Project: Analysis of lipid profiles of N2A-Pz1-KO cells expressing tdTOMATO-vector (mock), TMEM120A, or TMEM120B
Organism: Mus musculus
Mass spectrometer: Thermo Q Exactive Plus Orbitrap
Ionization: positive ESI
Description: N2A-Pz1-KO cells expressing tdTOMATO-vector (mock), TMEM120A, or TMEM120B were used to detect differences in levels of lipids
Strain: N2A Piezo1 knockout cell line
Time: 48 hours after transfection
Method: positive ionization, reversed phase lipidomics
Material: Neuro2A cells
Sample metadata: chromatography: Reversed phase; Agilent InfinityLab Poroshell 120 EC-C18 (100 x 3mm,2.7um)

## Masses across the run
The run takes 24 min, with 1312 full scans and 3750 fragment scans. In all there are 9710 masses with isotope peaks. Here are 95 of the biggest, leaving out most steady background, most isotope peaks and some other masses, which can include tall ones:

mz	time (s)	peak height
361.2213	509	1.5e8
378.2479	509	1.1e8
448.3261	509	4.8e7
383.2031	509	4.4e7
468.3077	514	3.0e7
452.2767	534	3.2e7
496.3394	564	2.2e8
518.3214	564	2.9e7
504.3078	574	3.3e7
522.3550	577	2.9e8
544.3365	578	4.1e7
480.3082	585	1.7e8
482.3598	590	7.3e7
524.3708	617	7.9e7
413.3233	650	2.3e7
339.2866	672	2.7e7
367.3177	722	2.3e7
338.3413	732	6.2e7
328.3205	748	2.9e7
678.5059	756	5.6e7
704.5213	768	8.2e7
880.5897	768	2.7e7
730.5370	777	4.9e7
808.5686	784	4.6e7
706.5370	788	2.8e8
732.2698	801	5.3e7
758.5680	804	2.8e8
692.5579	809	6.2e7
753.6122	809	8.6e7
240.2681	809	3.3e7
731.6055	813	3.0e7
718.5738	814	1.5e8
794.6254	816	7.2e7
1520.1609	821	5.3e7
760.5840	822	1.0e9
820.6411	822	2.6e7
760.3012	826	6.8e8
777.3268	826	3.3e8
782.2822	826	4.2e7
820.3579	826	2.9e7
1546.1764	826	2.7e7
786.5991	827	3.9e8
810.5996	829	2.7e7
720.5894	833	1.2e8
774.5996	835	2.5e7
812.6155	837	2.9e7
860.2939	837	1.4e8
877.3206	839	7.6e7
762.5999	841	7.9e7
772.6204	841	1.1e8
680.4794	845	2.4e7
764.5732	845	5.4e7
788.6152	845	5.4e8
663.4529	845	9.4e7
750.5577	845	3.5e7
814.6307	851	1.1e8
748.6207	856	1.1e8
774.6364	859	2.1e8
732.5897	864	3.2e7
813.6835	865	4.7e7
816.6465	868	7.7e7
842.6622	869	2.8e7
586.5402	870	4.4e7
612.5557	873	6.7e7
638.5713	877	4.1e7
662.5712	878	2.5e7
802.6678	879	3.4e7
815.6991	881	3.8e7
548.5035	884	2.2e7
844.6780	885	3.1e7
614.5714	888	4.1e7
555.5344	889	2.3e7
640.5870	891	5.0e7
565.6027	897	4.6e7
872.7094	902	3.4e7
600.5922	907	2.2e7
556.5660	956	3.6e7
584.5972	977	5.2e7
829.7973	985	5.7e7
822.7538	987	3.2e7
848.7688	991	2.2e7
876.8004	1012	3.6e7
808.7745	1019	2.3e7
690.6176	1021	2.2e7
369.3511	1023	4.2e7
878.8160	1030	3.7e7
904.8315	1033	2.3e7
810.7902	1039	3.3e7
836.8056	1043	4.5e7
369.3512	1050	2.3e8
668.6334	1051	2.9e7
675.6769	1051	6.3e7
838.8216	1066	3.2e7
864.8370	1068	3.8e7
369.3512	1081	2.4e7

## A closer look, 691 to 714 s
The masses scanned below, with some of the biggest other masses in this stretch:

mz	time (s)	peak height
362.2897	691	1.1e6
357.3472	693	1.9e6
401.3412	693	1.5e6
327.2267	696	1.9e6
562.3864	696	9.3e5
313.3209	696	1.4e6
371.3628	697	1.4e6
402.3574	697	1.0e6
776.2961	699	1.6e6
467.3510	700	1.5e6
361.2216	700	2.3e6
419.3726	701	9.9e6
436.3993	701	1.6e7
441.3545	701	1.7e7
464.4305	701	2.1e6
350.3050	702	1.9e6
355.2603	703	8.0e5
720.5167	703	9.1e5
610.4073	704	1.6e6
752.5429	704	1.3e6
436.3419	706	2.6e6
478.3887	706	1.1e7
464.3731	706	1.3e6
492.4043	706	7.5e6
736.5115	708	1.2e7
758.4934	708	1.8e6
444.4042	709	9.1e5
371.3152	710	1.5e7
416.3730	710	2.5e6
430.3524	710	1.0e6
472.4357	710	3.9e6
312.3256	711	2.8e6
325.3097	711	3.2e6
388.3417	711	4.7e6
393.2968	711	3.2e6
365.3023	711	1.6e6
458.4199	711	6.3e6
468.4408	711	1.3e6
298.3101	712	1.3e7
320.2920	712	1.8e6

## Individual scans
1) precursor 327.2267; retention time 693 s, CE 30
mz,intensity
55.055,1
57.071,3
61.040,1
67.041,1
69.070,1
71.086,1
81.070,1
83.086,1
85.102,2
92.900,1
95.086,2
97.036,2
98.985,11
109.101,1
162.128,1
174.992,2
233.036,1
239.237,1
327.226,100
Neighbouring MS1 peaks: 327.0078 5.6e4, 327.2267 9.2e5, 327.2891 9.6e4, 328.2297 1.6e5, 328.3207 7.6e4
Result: Small ions: 109.101 C8H13+, 95.086 C7H11+, 85.102 C6H13+, 83.086 C6H11+, 81.070 C6H9+, 69.070 C5H9+.

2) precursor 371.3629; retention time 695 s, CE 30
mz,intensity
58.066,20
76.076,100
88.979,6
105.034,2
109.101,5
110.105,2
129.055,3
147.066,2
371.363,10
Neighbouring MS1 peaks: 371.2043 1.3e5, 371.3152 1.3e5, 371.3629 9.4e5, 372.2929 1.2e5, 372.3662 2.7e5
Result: Ion formula probably C22H47N2O2+.
Peak assignments:
  58.066 = C3H8N+
  76.076 = C3H10NO+
  109.101 = C8H13+
  371.363 = precursor

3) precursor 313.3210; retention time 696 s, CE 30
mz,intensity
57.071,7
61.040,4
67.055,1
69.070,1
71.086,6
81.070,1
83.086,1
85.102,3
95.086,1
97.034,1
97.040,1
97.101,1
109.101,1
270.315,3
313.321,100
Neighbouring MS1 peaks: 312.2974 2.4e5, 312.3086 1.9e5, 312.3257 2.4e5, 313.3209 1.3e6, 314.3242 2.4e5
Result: [M+H]+ of C19H40N2O; a weak lead is octadecylurea, CCCCCCCCCCCCCCCCCCNC(N)=O or something close to it. Likely class: Carboximidic acids and derivatives.
Peak assignments:
  57.071 = C4H9+
  67.055 = C5H7+
  69.070 = C5H9+
  71.086 = C5H11+
  81.070 = C6H9+
  83.086 = C6H11+
  85.102 = C6H13+
  95.086 = C7H11+
  97.101 = C7H13+
  109.101 = C8H13+
  313.321 = precursor

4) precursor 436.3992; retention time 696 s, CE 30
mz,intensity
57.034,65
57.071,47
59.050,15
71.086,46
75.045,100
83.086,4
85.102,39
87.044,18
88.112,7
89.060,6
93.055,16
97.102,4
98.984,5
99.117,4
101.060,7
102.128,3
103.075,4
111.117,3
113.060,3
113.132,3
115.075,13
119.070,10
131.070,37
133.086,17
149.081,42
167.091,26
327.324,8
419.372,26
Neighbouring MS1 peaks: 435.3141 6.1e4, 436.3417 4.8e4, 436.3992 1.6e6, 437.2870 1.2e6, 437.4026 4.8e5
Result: [M+NH4]+ of C24H50O5; a weak lead is 3-(2-hydroxy-3-octadecoxypropoxy)propane-1,2-diol, CCCCCCCCCCCCCCCCCCOCC(O)COCC(O)CO or something close to it. Likely class: Glycerolipids.
Candidates for C24H50O5 [M+NH4]+, with the chance of each:
  0.26 3-(2-hydroxy-3-octadecoxypropoxy)propane-1,2-diol, CCCCCCCCCCCCCCCCCCOCC(O)COCC(O)CO
  0.17 CC(C)CCCCCCCCCCCCCCCOCC(O)COCC(O)CO
  0.12 CCCCCCC(C)CCCCCCCCCCOCC(O)COCC(O)CO
  0.45 not listed
Peak assignments:
  57.034 = C3H5O+
  57.071 = C4H9+
  59.050 = C3H7O+
  71.086 = C5H11+
  75.045 = C3H7O2+
  83.086 = C6H11+
  85.102 = C6H13+
  87.044 = C4H7O2+
  93.055 = C3H9O3+
  97.102 = C7H13+
  99.117 = C7H15+
  101.060 = C5H9O2+
  103.075 = C5H11O2+
  115.075 = C6H11O2+
  119.070 = C5H11O3+
  131.070 = C6H11O3+
  149.081 = C6H13O4+
  167.091 = C6H15O5+

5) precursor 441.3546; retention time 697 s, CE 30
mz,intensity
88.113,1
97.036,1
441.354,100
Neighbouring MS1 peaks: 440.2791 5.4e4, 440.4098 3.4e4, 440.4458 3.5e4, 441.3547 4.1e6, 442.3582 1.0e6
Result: Comes out with scan 4, and together they fit one molecule, C24H50O5, as [M+NH4]+ there and [M+Na]+ here. That would make the ion C24H50NaO5+.

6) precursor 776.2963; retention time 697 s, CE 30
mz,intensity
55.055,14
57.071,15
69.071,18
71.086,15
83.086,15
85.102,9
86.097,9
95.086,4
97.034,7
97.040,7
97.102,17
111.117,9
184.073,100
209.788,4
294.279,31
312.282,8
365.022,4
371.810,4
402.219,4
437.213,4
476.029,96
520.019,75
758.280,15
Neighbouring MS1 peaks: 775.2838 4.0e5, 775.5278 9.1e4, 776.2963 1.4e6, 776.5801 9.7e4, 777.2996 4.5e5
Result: Small ions: 111.117 C8H15+, 97.102 C7H13+, 97.040 C4H5N2O+, 86.097 C5H12N+, 85.102 C6H13+, 83.086 C6H11+, 71.086 C5H11+.

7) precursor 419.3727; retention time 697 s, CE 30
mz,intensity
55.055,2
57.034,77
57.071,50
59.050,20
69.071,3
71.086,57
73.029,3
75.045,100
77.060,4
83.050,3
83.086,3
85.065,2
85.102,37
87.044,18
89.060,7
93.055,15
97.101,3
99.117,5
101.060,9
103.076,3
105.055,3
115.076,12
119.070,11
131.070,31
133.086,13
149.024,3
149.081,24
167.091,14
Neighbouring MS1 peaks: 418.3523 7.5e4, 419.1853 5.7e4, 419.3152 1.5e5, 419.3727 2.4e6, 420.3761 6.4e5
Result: Appears at about the same time as scan 4, and together they fit one molecule, C24H50O5, as [M+NH4]+ there and [M+H]+ here. [M+H]+ of C24H50O5; a weak lead is 3-(2-hydroxy-3-octadecoxypropoxy)propane-1,2-diol, CCCCCCCCCCCCCCCCCCOCC(O)COCC(O)CO or something close to it. Likely class: Glycerolipids.
Candidates for C24H50O5 [M+H]+, with the chance of each:
  0.30 3-(2-hydroxy-3-octadecoxypropoxy)propane-1,2-diol, CCCCCCCCCCCCCCCCCCOCC(O)COCC(O)CO
  0.23 CC(C)CCCCCCCCCCCCCCCOCC(O)COCC(O)CO
  0.05 CCCCCCC(C)CCCCCCCCCCOCC(O)COCC(O)CO
  0.42 not listed
Peak assignments:
  57.034 = C3H5O+
  57.071 = C4H9+
  59.050 = C3H7O+
  71.086 = C5H11+
  75.045 = C3H7O2+
  85.102 = C6H13+
  87.044 = C4H7O2+
  93.055 = C3H9O3+
  99.117 = C7H15+
  101.060 = C5H9O2+
  115.076 = C6H11O2+
  119.070 = C5H11O3+
  131.070 = C6H11O3+
  149.081 = C6H13O4+
  167.091 = C6H15O5+

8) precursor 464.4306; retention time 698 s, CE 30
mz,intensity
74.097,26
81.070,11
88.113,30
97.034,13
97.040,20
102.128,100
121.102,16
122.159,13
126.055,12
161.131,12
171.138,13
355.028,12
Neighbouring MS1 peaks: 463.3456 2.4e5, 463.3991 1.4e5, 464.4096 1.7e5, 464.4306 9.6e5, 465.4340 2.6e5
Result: Small ions: 126.055 C6H8NO2+, 121.102 C9H13+, 102.128 C6H16N+, 97.040 C4H5N2O+, 88.113 C5H14N+, 81.070 C6H9+, 74.097 C4H12N+.

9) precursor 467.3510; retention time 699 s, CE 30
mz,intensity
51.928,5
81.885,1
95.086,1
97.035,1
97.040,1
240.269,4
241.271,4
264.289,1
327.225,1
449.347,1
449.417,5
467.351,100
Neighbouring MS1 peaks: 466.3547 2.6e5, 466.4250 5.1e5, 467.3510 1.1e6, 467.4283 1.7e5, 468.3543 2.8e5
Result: Small ions: 97.040 C4H5N2O+, 95.086 C7H11+.

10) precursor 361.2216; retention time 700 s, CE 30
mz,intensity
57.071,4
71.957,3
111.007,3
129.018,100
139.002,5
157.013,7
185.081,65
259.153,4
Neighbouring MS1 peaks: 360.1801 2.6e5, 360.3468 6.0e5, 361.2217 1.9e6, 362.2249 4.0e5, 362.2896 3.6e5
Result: Level 2: Tributyl citrate | C18H32O7 | [M+H]+ | C(CCC)OC(=O)CC(O)(CC(=O)OCCCC)C(=O)OCCCC A positional isomer or stereoisomer could give the same spectrum. Belongs to Carboxylic acids and derivatives.
Peak assignments:
  57.071 = C4H9+ from *CCCC
  111.007 = C5H3O3+
  129.018 = C5H5O4+
  157.013 = C6H5O5+
  185.081 = C9H13O4+

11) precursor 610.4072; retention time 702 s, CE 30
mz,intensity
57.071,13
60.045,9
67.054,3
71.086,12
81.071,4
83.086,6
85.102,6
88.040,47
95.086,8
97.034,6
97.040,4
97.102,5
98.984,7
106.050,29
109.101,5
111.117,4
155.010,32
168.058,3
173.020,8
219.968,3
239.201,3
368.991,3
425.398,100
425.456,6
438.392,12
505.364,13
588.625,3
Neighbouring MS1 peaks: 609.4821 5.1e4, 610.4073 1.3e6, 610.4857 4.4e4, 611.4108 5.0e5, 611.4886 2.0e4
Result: The ion is C30H61NO9P+. Likely class: Glycerophospholipids.
Peak assignments:
  57.071 = C4H9+
  60.045 = C2H6NO+
  71.086 = C5H11+
  81.071 = C6H9+
  83.086 = C6H11+
  85.102 = C6H13+
  88.040 = C3H6NO2+
  95.086 = C7H11+
  97.102 = C7H13+
  98.984 = H4O4P+
  106.050 = C3H8NO3+
  109.101 = C8H13+
  155.010 = C3H8O5P+

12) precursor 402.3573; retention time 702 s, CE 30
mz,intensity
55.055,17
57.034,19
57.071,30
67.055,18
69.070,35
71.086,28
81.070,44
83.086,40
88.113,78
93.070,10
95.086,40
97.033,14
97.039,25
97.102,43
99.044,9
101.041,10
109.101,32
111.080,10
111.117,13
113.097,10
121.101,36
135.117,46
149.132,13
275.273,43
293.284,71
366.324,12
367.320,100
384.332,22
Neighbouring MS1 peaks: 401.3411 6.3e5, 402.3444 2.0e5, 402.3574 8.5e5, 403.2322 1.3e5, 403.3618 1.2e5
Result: The ion is C23H48NO4+. Likely class: Glycerolipids.
Peak assignments:
  55.055 = C4H7+
  57.034 = C3H5O+
  57.071 = C4H9+
  67.055 = C5H7+
  69.070 = C5H9+
  71.086 = C5H11+
  81.070 = C6H9+
  83.086 = C6H11+
  93.070 = C7H9+
  95.086 = C7H11+
  97.102 = C7H13+
  99.044 = C5H7O2+
  109.101 = C8H13+
  111.080 = C7H11O+
  111.117 = C8H15+
  113.097 = C7H13O+
  121.101 = C9H13+
  135.117 = C10H15+
  149.132 = C11H17+
  275.273 = C20H35+
  293.284 = C20H37O+

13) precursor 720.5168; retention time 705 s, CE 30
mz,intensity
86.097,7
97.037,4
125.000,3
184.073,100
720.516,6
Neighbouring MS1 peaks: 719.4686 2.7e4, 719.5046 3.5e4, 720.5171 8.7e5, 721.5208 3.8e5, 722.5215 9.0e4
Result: A weak lead: PC 30:1;O, C38H75NO9P, [M]+.
Peak assignments:
  86.097 = C5H12N+
  184.073 = C5H15NO4P+
  720.516 = precursor

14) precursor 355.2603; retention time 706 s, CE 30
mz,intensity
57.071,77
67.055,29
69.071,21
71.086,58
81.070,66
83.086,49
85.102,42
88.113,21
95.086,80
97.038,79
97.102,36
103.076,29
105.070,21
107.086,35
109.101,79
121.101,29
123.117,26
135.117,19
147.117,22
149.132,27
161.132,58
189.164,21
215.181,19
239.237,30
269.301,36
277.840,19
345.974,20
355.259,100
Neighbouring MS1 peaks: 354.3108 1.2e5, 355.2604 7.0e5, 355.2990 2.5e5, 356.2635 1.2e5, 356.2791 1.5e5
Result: Small ions: 161.132 C12H17+, 135.117 C10H15+, 123.117 C9H15+, 121.101 C9H13+, 109.101 C8H13+, 107.086 C8H11+, 105.070 C8H9+, 103.076 C5H11O2+, 97.102 C7H13+, 95.086 C7H11+, 85.102 C6H13+, 83.086 C6H11+, 81.070 C6H9+, 67.055 C5H7+.

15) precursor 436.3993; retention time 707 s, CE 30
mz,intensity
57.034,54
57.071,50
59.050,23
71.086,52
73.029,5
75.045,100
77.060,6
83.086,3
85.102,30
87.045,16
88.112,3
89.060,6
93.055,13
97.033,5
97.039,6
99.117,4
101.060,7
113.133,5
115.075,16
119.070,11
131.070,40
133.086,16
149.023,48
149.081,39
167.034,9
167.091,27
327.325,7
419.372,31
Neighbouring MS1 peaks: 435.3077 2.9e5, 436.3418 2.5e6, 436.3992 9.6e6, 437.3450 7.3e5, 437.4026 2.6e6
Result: [M+NH4]+ of C24H50O5; a weak lead is 3-(2-hydroxy-3-octadecoxypropoxy)propane-1,2-diol, CCCCCCCCCCCCCCCCCCOCC(O)COCC(O)CO or something close to it. Likely class: Glycerolipids.
Candidates for C24H50O5 [M+NH4]+, with the chance of each:
  0.26 3-(2-hydroxy-3-octadecoxypropoxy)propane-1,2-diol, CCCCCCCCCCCCCCCCCCOCC(O)COCC(O)CO
  0.17 CC(C)CCCCCCCCCCCCCCCOCC(O)COCC(O)CO
  0.12 CCCCCCC(C)CCCCCCCCCCOCC(O)COCC(O)CO
  0.45 not listed
Peak assignments:
  57.034 = C3H5O+
  57.071 = C4H9+
  59.050 = C3H7O+
  71.086 = C5H11+
  73.029 = C3H5O2+
  75.045 = C3H7O2+
  77.060 = C3H9O2+
  85.102 = C6H13+
  87.045 = C4H7O2+
  93.055 = C3H9O3+
  99.117 = C7H15+
  101.060 = C5H9O2+
  113.133 = C8H17+
  115.075 = C6H11O2+
  119.070 = C5H11O3+
  131.070 = C6H11O3+
  149.081 = C6H13O4+
  167.091 = C6H15O5+

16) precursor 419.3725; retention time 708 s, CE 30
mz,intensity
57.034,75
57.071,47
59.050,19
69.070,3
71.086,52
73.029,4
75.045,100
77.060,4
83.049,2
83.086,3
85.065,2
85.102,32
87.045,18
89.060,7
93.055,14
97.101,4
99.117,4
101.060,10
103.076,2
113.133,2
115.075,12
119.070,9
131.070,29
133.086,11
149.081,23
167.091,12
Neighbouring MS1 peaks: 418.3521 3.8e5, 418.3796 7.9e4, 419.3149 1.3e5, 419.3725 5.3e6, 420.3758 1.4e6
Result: Appears at about the same time as scan 4, and together they fit one molecule, C24H50O5, as [M+NH4]+ there and [M+H]+ here. [M+H]+ of C24H50O5; a weak lead is 3-(2-hydroxy-3-octadecoxypropoxy)propane-1,2-diol, CCCCCCCCCCCCCCCCCCOCC(O)COCC(O)CO or something close to it. Likely class: Glycerolipids.
Candidates for C24H50O5 [M+H]+, with the chance of each:
  0.30 3-(2-hydroxy-3-octadecoxypropoxy)propane-1,2-diol, CCCCCCCCCCCCCCCCCCOCC(O)COCC(O)CO
  0.23 CC(C)CCCCCCCCCCCCCCCOCC(O)COCC(O)CO
  0.05 CCCCCCC(C)CCCCCCCCCCOCC(O)COCC(O)CO
  0.42 not listed
Peak assignments:
  57.034 = C3H5O+
  57.071 = C4H9+
  59.050 = C3H7O+
  71.086 = C5H11+
  73.029 = C3H5O2+
  75.045 = C3H7O2+
  85.102 = C6H13+
  87.045 = C4H7O2+
  93.055 = C3H9O3+
  99.117 = C7H15+
  101.060 = C5H9O2+
  115.075 = C6H11O2+
  119.070 = C5H11O3+
  131.070 = C6H11O3+
  149.081 = C6H13O4+
  167.091 = C6H15O5+

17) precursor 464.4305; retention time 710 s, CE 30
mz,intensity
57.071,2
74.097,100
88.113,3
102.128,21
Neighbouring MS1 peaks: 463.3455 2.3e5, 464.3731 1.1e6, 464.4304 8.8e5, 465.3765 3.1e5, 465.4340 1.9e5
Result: Small ions: 102.128 C6H16N+, 74.097 C4H12N+. The spectrum may be mixed.

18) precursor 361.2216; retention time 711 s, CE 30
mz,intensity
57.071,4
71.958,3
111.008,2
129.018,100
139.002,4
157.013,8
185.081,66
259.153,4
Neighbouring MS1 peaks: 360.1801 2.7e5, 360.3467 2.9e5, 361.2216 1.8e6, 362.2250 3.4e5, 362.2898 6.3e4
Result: [M+H]+ of Tributyl citrate (C18H32O7); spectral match. CCCCOC(=O)CC(O)(CC(=O)OCCCC)C(=O)OCCCC. (Organic acids and derivatives / Carboxylic acids and derivatives).
Peak assignments:
  57.071 = C4H9+ from *CCCC
  111.008 = C5H3O3+
  129.018 = C5H5O4+
  157.013 = C6H5O5+
  185.081 = C9H13O4+

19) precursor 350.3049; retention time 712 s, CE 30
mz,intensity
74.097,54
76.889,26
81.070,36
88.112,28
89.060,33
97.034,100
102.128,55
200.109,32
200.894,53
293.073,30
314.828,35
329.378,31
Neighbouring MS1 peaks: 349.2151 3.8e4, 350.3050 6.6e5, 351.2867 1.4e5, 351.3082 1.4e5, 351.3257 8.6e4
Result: Ion formula probably C22H40NO2+. Much of the strong signal is not assigned to this ion.

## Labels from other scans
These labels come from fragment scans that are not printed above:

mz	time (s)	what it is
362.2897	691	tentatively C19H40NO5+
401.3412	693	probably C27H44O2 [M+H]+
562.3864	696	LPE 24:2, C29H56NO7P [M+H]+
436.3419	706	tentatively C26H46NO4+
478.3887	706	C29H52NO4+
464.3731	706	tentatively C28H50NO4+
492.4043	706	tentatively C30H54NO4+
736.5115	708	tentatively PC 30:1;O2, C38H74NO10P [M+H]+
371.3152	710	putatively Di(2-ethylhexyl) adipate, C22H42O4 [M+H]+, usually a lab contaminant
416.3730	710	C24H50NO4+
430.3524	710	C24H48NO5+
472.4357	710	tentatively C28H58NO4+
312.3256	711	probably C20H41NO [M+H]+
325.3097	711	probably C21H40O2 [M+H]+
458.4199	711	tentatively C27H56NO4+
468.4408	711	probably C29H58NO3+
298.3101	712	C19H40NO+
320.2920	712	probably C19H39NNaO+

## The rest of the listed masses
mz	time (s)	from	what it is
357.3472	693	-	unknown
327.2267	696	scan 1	unknown
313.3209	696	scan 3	tentatively octadecylurea or an isomer, C19H40N2O [M+H]+, usually a lab contaminant
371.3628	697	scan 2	tentatively C22H47N2O2+
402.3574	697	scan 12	C23H48NO4+
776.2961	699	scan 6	unknown
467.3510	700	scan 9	unknown
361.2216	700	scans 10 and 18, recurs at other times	putatively Tributyl citrate, C18H32O7 [M+H]+, usually a lab contaminant (perhaps background, or a peak's tail)
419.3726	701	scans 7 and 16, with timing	probably [M+H]+ of the molecule that gives 436.3993 (C24H50O5), usually a lab contaminant
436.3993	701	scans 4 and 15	tentatively 3-(2-hydroxy-3-octadecoxypropoxy)propane-1,2-diol or an isomer, C24H50O5 [M+NH4]+, usually a lab contaminant
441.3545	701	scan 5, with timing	probably [M+Na]+ of the molecule that gives 436.3993 (C24H50O5), usually a lab contaminant
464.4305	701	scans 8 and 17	unknown
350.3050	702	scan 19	tentatively C22H40NO2+ (the spectrum may be mixed)
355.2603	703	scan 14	unknown
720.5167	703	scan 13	tentatively PC 30:1;O, C38H75NO9P [M]+
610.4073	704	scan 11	C30H61NO9P+
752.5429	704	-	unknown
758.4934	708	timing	probably [M+Na]+ of the molecule that gives 736.5115 (tentatively PC 30:1;O2)
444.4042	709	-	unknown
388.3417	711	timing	probably [M+NH4]+ of the molecule that gives 371.3152 (putatively Di(2-ethylhexyl) adipate), usually a lab contaminant
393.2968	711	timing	probably [M+Na]+ of the molecule that gives 371.3152 (putatively Di(2-ethylhexyl) adipate), usually a lab contaminant
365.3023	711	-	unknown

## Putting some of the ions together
- At 701 s, 3 masses probably come from one molecule, tentatively 3-(2-hydroxy-3-octadecoxypropoxy)propane-1,2-diol or an isomer (C24H50O5), usually a lab contaminant: 436.3993 [M+NH4]+, 419.3726 [M+H]+ and 441.3545 [M+Na]+.
- At 708 s, 2 masses probably come from one molecule, tentatively PC 30:1;O2 (C38H74NO10P): 736.5115 [M+H]+ and 758.4934 [M+Na]+.
- At 710 s, 3 masses probably come from one molecule, putatively Di(2-ethylhexyl) adipate (C22H42O4), usually a lab contaminant: 371.3152 [M+H]+, 393.2968 [M+Na]+ and 388.3417 [M+NH4]+.